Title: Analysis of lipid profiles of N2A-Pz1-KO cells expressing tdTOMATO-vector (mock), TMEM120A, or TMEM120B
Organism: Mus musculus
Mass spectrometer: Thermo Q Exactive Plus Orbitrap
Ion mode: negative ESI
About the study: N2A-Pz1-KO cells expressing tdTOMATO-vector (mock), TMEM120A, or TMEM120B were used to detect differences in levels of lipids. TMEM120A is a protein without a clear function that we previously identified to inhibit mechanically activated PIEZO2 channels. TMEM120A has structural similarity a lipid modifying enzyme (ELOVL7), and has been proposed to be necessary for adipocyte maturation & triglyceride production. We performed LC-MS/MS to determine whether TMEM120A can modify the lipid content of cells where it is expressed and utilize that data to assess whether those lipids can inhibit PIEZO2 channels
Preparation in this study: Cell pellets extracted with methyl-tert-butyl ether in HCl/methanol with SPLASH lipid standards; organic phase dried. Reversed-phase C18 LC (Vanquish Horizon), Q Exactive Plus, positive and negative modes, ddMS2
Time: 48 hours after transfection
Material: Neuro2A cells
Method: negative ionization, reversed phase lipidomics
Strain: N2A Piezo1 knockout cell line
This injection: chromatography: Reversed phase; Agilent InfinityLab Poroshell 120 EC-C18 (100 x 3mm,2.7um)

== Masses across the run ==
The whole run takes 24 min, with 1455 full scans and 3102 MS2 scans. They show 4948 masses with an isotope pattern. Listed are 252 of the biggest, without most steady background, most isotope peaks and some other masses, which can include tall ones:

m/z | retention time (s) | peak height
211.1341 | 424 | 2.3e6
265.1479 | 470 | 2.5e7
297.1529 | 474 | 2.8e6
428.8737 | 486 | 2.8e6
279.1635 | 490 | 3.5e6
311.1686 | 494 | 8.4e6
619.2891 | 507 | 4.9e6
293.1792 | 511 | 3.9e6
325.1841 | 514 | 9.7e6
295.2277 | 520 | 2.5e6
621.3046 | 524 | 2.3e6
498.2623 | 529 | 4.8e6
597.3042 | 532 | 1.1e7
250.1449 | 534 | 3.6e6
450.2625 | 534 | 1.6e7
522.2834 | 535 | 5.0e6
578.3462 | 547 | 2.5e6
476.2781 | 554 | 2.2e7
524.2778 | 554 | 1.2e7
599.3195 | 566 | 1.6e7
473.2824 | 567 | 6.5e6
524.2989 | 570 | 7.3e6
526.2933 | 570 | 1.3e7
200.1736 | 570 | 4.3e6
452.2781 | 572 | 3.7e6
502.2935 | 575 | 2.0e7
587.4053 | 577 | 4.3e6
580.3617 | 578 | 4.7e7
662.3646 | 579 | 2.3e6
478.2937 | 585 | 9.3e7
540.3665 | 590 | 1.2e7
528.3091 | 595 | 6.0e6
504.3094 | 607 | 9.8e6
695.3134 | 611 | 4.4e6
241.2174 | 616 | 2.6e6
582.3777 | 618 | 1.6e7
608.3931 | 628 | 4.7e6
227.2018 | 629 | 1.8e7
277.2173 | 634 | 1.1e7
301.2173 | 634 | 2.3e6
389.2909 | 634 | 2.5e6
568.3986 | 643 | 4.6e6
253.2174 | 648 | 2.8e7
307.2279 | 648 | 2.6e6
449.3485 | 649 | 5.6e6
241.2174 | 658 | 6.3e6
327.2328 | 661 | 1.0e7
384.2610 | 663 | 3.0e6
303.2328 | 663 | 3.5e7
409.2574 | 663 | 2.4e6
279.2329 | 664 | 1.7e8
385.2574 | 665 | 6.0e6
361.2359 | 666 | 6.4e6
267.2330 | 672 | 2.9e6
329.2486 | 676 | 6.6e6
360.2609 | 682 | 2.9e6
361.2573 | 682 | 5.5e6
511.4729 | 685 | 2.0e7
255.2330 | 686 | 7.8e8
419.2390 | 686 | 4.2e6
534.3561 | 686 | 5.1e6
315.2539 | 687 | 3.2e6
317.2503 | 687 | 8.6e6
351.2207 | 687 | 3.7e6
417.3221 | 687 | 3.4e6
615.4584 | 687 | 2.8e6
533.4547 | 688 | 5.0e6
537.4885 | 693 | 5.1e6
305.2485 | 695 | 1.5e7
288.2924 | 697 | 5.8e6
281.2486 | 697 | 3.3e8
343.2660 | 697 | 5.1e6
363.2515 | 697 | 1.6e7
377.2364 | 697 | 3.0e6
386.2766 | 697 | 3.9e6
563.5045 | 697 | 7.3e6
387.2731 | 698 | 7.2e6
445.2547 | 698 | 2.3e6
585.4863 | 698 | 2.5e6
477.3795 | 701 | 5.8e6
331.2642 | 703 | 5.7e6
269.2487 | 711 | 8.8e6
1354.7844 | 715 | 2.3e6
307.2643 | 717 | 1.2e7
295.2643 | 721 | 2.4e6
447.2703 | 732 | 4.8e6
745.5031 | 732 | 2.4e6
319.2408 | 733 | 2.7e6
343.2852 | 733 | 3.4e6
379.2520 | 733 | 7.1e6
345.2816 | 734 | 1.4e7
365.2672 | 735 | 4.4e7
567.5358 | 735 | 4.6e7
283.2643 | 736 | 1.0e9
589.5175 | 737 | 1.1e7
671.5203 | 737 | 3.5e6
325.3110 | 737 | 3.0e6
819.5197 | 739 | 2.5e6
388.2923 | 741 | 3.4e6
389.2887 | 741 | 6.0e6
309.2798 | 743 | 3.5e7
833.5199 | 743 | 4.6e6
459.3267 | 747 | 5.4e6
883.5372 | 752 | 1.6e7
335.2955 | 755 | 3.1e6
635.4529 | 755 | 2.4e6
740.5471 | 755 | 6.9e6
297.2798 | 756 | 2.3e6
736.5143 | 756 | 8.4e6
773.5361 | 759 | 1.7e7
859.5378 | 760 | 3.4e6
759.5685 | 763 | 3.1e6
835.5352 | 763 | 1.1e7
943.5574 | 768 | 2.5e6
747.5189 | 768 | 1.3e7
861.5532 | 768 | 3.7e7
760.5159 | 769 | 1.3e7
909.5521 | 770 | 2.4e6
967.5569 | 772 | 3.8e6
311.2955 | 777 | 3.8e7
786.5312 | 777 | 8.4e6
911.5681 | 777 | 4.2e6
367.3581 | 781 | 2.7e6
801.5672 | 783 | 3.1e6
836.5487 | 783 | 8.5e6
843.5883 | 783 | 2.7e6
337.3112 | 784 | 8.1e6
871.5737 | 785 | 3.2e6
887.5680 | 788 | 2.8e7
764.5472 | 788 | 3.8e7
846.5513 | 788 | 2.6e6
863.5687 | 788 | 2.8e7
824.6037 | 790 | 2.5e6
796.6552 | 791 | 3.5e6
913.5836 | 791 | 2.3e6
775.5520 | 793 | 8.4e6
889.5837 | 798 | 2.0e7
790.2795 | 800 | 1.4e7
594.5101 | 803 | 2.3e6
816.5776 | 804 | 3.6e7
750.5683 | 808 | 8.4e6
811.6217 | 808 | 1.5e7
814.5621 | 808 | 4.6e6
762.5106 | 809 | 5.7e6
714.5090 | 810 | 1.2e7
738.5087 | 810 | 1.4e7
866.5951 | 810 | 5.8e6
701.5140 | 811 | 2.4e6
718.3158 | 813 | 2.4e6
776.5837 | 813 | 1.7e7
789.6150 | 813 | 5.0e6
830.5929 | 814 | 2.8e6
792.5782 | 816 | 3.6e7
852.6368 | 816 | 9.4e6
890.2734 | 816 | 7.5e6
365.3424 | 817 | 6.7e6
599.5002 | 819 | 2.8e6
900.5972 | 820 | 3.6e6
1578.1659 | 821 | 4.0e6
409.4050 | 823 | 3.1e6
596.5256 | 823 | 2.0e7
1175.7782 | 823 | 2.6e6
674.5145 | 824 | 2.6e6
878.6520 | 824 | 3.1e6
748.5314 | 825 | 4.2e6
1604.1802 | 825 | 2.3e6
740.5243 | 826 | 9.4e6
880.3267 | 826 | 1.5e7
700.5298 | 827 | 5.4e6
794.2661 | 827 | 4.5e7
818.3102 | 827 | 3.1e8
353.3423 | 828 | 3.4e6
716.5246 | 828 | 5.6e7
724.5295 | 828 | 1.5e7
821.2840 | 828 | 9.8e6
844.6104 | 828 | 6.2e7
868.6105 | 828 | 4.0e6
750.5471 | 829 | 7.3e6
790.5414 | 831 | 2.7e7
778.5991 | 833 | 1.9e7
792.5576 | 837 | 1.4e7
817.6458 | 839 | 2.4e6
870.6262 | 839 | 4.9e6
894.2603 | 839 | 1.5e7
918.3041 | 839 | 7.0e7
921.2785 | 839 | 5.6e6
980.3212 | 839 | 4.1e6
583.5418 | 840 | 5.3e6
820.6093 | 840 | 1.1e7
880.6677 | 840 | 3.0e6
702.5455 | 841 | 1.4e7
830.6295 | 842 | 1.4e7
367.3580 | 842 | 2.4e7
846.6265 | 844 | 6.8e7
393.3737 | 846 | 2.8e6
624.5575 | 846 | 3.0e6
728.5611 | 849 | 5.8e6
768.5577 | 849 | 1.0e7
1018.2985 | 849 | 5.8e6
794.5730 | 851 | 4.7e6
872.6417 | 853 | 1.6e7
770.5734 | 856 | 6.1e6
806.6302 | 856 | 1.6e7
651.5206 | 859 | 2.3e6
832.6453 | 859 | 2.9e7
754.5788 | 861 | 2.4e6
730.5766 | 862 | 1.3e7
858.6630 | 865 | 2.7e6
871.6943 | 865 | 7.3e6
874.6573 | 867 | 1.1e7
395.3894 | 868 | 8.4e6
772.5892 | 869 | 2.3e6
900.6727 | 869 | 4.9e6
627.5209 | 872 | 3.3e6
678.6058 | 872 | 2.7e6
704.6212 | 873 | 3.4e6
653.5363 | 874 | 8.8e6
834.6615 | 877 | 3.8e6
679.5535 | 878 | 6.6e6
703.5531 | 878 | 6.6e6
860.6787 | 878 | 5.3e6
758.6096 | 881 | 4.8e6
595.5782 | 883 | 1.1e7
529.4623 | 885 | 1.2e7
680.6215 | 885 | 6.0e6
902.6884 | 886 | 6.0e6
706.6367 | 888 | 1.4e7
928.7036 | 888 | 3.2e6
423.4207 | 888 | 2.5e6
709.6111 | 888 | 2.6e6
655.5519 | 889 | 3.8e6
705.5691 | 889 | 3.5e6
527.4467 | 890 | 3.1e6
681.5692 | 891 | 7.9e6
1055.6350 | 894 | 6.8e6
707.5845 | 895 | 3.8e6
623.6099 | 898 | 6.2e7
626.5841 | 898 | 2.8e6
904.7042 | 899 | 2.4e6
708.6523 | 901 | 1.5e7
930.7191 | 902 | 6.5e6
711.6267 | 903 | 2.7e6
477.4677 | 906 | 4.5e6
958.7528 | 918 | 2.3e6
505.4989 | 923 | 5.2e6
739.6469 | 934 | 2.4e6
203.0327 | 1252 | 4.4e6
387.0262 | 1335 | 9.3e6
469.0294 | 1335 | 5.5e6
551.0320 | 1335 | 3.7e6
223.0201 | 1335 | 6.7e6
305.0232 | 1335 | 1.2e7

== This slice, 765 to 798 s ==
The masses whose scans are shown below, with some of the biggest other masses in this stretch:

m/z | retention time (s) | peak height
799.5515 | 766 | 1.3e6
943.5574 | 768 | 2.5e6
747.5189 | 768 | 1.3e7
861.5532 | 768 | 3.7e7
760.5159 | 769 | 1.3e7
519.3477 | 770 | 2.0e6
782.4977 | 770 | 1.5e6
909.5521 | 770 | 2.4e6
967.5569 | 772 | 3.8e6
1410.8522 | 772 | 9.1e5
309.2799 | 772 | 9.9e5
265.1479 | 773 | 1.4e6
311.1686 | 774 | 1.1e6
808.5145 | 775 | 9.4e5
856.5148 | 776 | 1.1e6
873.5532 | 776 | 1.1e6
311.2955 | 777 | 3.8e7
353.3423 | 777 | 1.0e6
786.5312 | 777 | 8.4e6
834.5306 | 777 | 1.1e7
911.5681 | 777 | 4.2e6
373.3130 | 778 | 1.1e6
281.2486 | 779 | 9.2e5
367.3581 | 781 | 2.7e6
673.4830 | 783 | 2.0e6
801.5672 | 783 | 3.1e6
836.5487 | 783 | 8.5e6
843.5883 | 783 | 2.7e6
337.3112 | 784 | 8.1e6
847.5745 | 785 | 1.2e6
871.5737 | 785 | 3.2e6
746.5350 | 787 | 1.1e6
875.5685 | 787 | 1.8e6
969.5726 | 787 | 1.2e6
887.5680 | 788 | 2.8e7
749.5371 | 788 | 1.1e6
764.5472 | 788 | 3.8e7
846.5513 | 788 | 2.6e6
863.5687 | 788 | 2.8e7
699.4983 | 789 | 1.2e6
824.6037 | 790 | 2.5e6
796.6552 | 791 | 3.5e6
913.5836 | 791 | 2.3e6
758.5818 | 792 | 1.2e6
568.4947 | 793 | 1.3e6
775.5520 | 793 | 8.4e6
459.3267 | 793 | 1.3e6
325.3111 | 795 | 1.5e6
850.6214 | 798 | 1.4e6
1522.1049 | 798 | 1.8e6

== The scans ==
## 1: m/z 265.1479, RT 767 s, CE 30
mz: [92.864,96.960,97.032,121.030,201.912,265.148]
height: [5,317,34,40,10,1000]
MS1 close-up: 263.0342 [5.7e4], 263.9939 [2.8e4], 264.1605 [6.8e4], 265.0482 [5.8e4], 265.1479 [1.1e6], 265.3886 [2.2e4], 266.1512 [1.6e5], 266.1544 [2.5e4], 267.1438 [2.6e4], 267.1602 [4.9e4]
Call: [M-H]- of C12H26O4S; probably Dodecyl sulfate, CCCCCCCCCCCCOS(=O)(=O)O or a near isomer.
Peak assignments:
- 96.960 = HO4S-
- 265.148 = C12H25O4S- precursor

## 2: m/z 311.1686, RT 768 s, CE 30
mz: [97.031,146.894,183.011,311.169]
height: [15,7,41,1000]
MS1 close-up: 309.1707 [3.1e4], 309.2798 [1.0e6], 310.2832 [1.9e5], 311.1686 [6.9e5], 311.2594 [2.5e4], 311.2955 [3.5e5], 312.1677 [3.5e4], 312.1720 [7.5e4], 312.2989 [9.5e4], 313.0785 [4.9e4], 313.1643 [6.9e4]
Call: Tentatively C11-LAS, CCCCCCC(CCCC)c1ccc(S(=O)(=O)O)cc1 or a related isomer (C17H28O3S, [M-H]-).
Possible structures for C17H28O3S [M-H]- (probability):
- C11-LAS, CCCCCCC(CCCC)c1ccc(S(=O)(=O)O)cc1, p=0.23
- 4-undecan-3-ylbenzenesulfonic acid, CCCCCCCCC(CC)c1ccc(S(=O)(=O)O)cc1, p=0.07
- 4-undecylbenzenesulfonic acid, CCCCCCCCCCCc1ccc(S(=O)(=O)O)cc1, p=0.03
- none of these, p=0.67
Peak assignments:
- 183.011 = C8H7O3S-
- 311.169 = C17H27O3S- precursor

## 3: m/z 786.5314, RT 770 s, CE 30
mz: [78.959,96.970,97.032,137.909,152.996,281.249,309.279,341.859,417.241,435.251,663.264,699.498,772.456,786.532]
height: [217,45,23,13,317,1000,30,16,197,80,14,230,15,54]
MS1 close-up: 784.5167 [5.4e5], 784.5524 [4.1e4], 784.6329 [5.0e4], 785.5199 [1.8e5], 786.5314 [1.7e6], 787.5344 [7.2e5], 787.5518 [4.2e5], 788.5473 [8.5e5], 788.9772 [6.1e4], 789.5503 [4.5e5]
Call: [M-H]- of PS 18:1_18:1, C42H78NO10P (rule-based lipid annotation).
Peak assignments:
- 78.959 = O3P-
- 96.970 = H2O4P-
- 152.996 = C3H6O5P-
- 281.249 = C18H33O2-
- 435.251 = C21H40O7P-
- 699.498 = C39H72O8P-
- 786.532 = C42H77NO10P- precursor

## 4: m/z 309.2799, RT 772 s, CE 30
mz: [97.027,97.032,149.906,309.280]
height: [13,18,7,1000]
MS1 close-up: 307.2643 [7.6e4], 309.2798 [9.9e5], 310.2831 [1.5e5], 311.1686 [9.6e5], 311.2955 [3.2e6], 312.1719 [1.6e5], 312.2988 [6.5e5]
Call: Ion formula probably C20H37O2-.

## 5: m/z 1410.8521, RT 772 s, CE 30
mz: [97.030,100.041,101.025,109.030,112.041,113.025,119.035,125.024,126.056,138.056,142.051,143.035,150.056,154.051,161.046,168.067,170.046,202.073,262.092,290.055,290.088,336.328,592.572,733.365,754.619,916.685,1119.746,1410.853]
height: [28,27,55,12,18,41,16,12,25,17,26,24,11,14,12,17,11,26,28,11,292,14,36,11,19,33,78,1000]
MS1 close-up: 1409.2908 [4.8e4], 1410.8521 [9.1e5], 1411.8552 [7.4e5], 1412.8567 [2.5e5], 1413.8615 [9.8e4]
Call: Tentatively GM2 d18:1/20:0, CCCCCCCCCCCCCC=CC(O)C(COC1OC(CO)C(OC2OC(CO)C(OC3OC(CO)C(O)C(O)C3NC(C)=O)C(OC3(C(=O)O)CC(O)C(NC(C)=O)C(C(O)C(O)CO)O3)C2O)C(O)C1O)NC(=O)CCCCCCCCCCCCCCCCCCC or a related isomer (C69H125N3O26, [M-H]-). Class: Sphingolipids.
Possible structures for C69H125N3O26 [M-H]- (probability):
- GM2 d18:1/20:0, CCCCCCCCCCCCCC=CC(O)C(COC1OC(CO)C(OC2OC(CO)C(OC3OC(CO)C(O)C(O)C3NC(C)=O)C(OC3(C(=O)O)CC(O)C(NC(C)=O)C(C(O)C(O)CO)O3)C2O)C(O)C1O)NC(=O)CCCCCCCCCCCCCCCCCCC, p=0.24
- GM2 d20:0/18:1, CCCCCCC=CCCCCCCCCCC(=O)NC(COC1OC(CO)C(OC2OC(CO)C(OC3OC(CO)C(O)C(O)C3NC(C)=O)C(OC3(C(=O)O)CC(O)C(NC(C)=O)C(C(O)C(O)CO)O3)C2O)C(O)C1O)C(O)CCCCCCCCCCCCCCCCC, p=0.21
- none of these, p=0.55
Peak assignments:
- 97.030 = C5H5O2-
- 100.041 = C4H6NO2-
- 101.025 = C4H5O3-
- 109.030 = C6H5O2-
- 112.041 = C5H6NO2-
- 113.025 = C5H5O3-
- 119.035 = C4H7O4-
- 125.024 = C6H5O3-
- 126.056 = C6H8NO2-
- 138.056 = C7H8NO2-
- 142.051 = C6H8NO3-
- 143.035 = C6H7O4-
- 154.051 = C7H8NO3-
- 161.046 = C6H9O5-
- 168.067 = C8H10NO3-
- 202.073 = C8H12NO5-
- 262.092 = C10H16NO7-
- 290.088 = C11H16NO8-
- 336.328 = C22H42NO-
- 1410.853 = C69H124N3O26- precursor

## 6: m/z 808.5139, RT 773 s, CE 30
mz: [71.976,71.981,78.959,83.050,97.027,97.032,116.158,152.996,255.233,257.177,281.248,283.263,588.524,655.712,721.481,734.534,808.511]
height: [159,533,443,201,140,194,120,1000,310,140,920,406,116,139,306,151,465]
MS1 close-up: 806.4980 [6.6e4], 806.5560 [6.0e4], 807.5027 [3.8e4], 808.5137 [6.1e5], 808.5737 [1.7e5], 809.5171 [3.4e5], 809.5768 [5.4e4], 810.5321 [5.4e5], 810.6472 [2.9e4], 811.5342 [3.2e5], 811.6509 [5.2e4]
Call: Comes out with scan 3, and the two masses fit one molecule, C42H78NO10P, as [M-H]- there and [M+Na-2H]- here. Lipid PS 36:2 (C42H78NO10P, [M+Na-2H]-); chains and positions are not fixed. Another ion of the same compound would help confirm this.
Peak assignments:
- 78.959 = O3P-
- 83.050 = C5H7O-
- 97.027 = C3H6NaO2-
- 255.233 = C16H31O2-
- 257.177 = C14H25O4-
- 283.263 = C18H35O2-
- 808.511 = C42H76NNaO10P- precursor

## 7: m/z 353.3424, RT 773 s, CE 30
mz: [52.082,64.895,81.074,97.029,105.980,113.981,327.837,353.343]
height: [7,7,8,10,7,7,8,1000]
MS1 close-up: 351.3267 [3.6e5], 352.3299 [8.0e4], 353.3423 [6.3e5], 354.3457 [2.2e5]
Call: Ion formula probably C23H45O2-. May be an in-source fragment.

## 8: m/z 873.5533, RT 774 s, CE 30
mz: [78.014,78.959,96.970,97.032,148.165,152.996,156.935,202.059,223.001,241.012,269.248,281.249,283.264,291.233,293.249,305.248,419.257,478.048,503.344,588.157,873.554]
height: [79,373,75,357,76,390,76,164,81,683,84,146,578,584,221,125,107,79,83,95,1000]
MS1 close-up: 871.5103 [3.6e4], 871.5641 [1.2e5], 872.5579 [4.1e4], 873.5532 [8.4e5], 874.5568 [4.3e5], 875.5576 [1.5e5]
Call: PI 18:0_19:3, C46H83O13P, [M-H]-; phosphatidylinositol by its class-specific fragments.
Peak assignments:
- 78.959 = O3P-
- 96.970 = H2O4P-
- 152.996 = C3H6O5P-
- 223.001 = C6H8O7P-
- 241.012 = C6H10O8P-
- 269.248 = C17H33O2-
- 281.249 = C18H33O2-
- 283.264 = C18H35O2-
- 291.233 = C19H31O2-
- 293.249 = C19H33O2-
- 305.248 = C20H33O2-
- 873.554 = C46H82O13P- precursor

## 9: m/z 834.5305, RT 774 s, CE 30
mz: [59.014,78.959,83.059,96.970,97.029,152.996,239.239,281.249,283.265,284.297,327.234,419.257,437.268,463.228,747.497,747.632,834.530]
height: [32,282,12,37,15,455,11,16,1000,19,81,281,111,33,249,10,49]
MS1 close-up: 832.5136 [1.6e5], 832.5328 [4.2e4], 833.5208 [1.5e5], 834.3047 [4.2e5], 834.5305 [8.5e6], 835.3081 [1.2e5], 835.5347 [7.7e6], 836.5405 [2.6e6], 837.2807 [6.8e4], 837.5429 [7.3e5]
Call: The fragments point to phosphatidylserine: PS 18:0_22:6, C46H78NO10P, [M-H]-. Chain lengths come from the fragments; sn-positions and double-bond positions are open.
Peak assignments:
- 78.959 = O3P-
- 152.996 = C3H6O5P-
- 283.265 = C18H35O2-
- 327.234 = C22H31O2-
- 747.497 = C43H72O8P-
- 834.530 = C46H77NO10P- precursor

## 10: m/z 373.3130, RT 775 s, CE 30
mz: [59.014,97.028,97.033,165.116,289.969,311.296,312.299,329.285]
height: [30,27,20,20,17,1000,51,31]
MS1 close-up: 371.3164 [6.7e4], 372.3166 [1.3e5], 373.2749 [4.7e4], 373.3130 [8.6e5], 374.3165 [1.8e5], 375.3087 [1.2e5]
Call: Ranked ion formulas (unconfirmed): C25H41O2- 0.63. Top candidate: [M-H]- of C25H42O2. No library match.

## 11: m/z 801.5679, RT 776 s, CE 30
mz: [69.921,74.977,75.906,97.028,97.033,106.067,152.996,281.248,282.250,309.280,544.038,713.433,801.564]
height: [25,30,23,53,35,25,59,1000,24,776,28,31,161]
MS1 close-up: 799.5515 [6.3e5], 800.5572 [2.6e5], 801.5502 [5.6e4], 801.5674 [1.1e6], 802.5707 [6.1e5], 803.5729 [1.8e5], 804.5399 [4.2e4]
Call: The fragments point to phosphatidylglycerol (or its isomer BMP): PG 18:1_20:1, C44H83O10P, [M-H]-. Chain lengths come from the fragments; sn-positions and double-bond positions are open.
Peak assignments:
- 152.996 = C3H6O5P-
- 281.248 = C18H33O2-
- 309.280 = C20H37O2-
- 801.564 = C44H82O10P- precursor

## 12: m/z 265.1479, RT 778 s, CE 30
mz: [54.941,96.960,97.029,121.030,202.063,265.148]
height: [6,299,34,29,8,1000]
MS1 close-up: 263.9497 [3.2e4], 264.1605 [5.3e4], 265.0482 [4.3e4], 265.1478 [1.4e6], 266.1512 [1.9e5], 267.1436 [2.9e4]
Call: [M-H]- of C12H26O4S; probably Dodecyl sulfate, CCCCCCCCCCCCOS(=O)(=O)O or a near isomer. Class: Organic sulfuric acids and derivatives.
Peak assignments:
- 96.960 = HO4S-
- 97.029 = C5H5O2-
- 265.148 = C12H25O4S- precursor

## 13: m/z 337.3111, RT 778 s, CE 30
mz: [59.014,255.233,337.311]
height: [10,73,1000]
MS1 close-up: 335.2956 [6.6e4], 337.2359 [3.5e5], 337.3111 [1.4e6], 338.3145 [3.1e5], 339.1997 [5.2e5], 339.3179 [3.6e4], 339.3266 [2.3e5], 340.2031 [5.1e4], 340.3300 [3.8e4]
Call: C22H41O2-; most likely C22H42O2 as [M-H]-. No structure assigned.
Peak assignments:
- 59.014 = C2H3O2-
- 255.233 = C16H31O2-
- 337.311 = C22H41O2- precursor

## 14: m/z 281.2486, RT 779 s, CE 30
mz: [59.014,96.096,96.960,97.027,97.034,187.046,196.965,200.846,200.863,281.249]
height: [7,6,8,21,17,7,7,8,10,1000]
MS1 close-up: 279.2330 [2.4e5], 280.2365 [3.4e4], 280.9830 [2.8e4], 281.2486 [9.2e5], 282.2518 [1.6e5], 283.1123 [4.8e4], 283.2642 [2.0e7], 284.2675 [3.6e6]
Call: Ion formula probably C18H33O2-. May be an in-source fragment.

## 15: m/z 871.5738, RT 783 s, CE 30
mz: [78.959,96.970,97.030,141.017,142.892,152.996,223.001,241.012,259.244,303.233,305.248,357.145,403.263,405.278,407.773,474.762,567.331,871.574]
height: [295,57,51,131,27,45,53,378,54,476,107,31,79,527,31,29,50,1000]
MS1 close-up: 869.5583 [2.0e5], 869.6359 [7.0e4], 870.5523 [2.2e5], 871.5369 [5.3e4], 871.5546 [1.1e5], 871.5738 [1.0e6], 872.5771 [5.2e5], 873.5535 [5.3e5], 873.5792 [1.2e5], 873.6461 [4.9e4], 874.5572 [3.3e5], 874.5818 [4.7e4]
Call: Likely the lipid PI O-38:4 (C47H85O12P, [M-H]-).
Peak assignments:
- 78.959 = O3P-
- 96.970 = H2O4P-
- 97.030 = C5H5O2-
- 152.996 = C3H6O5P-
- 223.001 = C6H8O7P-
- 241.012 = C6H10O8P-
- 259.244 = C19H31-
- 303.233 = C20H31O2-
- 305.248 = C20H33O2-
- 357.145 = C17H26O6P-
- 567.331 = C27H52O10P-
- 871.574 = C47H84O12P- precursor

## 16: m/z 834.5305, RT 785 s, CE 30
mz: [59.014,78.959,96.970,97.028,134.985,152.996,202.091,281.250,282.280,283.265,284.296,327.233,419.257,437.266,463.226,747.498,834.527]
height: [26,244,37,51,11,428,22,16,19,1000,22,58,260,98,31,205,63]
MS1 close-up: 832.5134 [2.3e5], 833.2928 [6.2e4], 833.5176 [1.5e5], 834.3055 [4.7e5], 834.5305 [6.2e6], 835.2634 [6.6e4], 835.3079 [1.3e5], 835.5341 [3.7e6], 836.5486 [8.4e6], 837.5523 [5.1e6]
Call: Fragments are those of a phosphatidylserine. Mass fits PS 18:0_22:6, C46H78NO10P, as [M-H]-. Chain lengths come from the fragments; sn-positions and double-bond positions are open.
Peak assignments:
- 78.959 = O3P-
- 152.996 = C3H6O5P-
- 283.265 = C18H35O2-
- 437.266 = C21H42O7P-
- 747.498 = C43H72O8P-
- 834.527 = C46H77NO10P- precursor

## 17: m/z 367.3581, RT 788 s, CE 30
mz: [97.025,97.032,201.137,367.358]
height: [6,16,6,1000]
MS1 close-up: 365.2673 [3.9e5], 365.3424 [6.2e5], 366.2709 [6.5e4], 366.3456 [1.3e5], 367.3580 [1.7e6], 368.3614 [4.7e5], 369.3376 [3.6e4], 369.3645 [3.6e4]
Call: Ion formula probably C24H47O2-.

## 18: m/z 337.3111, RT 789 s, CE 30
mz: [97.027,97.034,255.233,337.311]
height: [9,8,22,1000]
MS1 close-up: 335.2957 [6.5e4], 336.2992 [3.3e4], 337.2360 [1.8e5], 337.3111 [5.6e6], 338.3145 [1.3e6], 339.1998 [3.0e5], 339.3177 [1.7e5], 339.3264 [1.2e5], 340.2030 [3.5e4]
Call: C22H41O2-; most likely C22H42O2 as [M-H]-. No structure assigned.
Peak assignments:
- 255.233 = C16H31O2-
- 337.311 = C22H41O2- precursor

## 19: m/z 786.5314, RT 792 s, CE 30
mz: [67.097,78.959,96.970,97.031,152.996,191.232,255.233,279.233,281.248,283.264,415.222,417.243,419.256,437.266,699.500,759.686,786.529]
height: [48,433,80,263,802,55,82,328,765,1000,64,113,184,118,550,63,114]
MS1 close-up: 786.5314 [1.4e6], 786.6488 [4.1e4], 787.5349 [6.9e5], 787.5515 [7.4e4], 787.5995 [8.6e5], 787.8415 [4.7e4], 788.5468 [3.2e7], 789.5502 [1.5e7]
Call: Level 3: PS 36:2 | C42H78NO10P | [M-H]-. Only the total of carbons and double bonds is known.
Peak assignments:
- 78.959 = O3P-
- 96.970 = H2O4P-
- 97.031 = C5H5O2-
- 152.996 = C3H6O5P-
- 255.233 = C16H31O2-
- 279.233 = C18H31O2-
- 281.248 = C18H33O2-
- 283.264 = C18H35O2-
- 437.266 = C21H42O7P-
- 699.500 = C39H72O8P-
- 786.529 = C42H77NO10P- precursor

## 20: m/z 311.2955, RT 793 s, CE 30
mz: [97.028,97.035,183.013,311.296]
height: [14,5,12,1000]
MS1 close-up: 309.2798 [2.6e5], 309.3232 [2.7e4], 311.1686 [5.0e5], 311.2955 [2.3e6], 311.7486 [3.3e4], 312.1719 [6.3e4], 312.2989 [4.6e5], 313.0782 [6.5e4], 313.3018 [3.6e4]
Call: Ion formula probably C20H39O2-.

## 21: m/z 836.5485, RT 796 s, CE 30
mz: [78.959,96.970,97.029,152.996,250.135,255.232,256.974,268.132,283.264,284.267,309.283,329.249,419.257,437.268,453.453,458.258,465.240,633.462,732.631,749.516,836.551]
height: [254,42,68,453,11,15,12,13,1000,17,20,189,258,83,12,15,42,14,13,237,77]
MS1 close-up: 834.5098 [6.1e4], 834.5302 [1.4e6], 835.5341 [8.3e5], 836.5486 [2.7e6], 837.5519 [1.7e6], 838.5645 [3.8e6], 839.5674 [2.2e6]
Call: phosphatidylserine; PS 18:0_22:5; C46H80NO10P; [M-H]-. Chain lengths come from the fragments; sn-positions and double-bond positions are open.
Peak assignments:
- 78.959 = O3P-
- 96.970 = H2O4P-
- 97.029 = C5H5O2-
- 152.996 = C3H6O5P-
- 283.264 = C18H35O2-
- 329.249 = C22H33O2-
- 465.240 = C25H38O6P-
- 836.551 = C46H79NO10P- precursor

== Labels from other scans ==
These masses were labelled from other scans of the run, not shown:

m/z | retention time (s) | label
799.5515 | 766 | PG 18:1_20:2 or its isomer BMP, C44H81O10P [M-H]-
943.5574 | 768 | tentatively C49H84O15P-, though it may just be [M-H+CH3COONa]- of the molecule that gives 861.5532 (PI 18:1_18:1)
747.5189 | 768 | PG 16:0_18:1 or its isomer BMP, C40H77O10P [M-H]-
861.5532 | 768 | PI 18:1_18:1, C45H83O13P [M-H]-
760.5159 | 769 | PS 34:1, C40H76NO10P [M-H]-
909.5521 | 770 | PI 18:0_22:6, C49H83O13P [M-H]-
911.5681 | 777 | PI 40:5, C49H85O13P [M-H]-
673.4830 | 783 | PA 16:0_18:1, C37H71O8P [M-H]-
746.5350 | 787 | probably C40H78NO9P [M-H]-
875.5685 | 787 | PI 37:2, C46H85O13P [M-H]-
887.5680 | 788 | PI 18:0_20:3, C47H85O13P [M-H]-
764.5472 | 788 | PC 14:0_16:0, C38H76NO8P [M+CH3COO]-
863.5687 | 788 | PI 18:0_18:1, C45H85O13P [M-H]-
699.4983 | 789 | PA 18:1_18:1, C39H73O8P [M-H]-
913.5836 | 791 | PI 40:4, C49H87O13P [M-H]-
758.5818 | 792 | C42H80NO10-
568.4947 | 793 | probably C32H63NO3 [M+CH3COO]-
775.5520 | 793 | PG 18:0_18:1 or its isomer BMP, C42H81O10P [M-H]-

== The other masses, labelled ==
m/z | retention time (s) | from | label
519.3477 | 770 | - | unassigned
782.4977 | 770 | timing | probably [M+Na-2H]- of the molecule that gives 760.5159 (PS 34:1)
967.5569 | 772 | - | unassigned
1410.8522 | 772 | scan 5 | tentatively GM2 d18:1/20:0 or an isomer, C69H125N3O26 [M-H]-
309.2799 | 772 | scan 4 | tentatively C20H37O2-
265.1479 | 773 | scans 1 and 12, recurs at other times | likely Dodecyl sulfate or an isomer, C12H26O4S [M-H]-, usually a lab contaminant (perhaps background, or a peak's tail)
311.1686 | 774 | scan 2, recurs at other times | tentatively C11-LAS or an isomer, C17H28O3S [M-H]-, usually a lab contaminant (perhaps background, or a peak's tail)
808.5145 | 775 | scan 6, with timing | probably [M+Na-2H]- of the molecule that gives 786.5312 (PS 18:1_18:1)
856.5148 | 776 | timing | probably [M+Na-2H]- of the molecule that gives 834.5306 (PS 18:0_22:6)
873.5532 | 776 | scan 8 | PI 18:0_19:3, C46H83O13P [M-H]-
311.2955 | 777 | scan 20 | tentatively C20H39O2-
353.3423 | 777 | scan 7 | tentatively C23H45O2-
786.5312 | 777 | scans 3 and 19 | PS 18:1_18:1, C42H78NO10P [M-H]-
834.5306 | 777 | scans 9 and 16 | PS 18:0_22:6, C46H78NO10P [M-H]-
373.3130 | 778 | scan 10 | unassigned
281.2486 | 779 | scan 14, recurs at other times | tentatively C18H33O2- (perhaps background, or a peak's tail)
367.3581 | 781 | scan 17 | tentatively C24H47O2-
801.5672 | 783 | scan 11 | PG 18:1_20:1 or its isomer BMP, C44H83O10P [M-H]-
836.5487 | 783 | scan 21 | PS 18:0_22:5, C46H80NO10P [M-H]-
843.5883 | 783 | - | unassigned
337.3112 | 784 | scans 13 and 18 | probably C22H42O2 [M-H]-
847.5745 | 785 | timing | probably [M+HCOO]- of the molecule that gives 801.5672 (PG 18:1_20:1 or its isomer BMP)
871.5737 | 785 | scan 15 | likely PI O-38:4, C47H85O12P [M-H]-
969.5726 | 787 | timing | probably [M-H+CH3COONa]- of the molecule that gives 887.5680 (PI 18:0_20:3)
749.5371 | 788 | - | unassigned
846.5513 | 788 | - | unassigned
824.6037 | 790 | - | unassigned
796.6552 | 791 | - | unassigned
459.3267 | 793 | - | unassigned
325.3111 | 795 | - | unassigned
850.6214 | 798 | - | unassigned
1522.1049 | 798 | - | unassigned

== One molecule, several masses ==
- At 769 s, 2 masses probably come from one molecule, PS 34:1 (C40H76NO10P): 760.5159 [M-H]- and 782.4977 [M+Na-2H]-.
- At 777 s, 2 masses probably come from one molecule, PS 18:0_22:6 (C46H78NO10P): 834.5306 [M-H]- and 856.5148 [M+Na-2H]-.
- At 777 s, 2 masses probably come from one molecule, PS 18:1_18:1 (C42H78NO10P): 786.5312 [M-H]- and 808.5145 [M+Na-2H]-.
- At 783 s, 2 masses probably come from one molecule, PG 18:1_20:1 or its isomer BMP (C44H83O10P): 801.5672 [M-H]- and 847.5745 [M+HCOO]-.
- At 788 s, 2 masses probably come from one molecule, PI 18:0_20:3 (C47H85O13P): 887.5680 [M-H]- and 969.5726 [M-H+CH3COONa]-.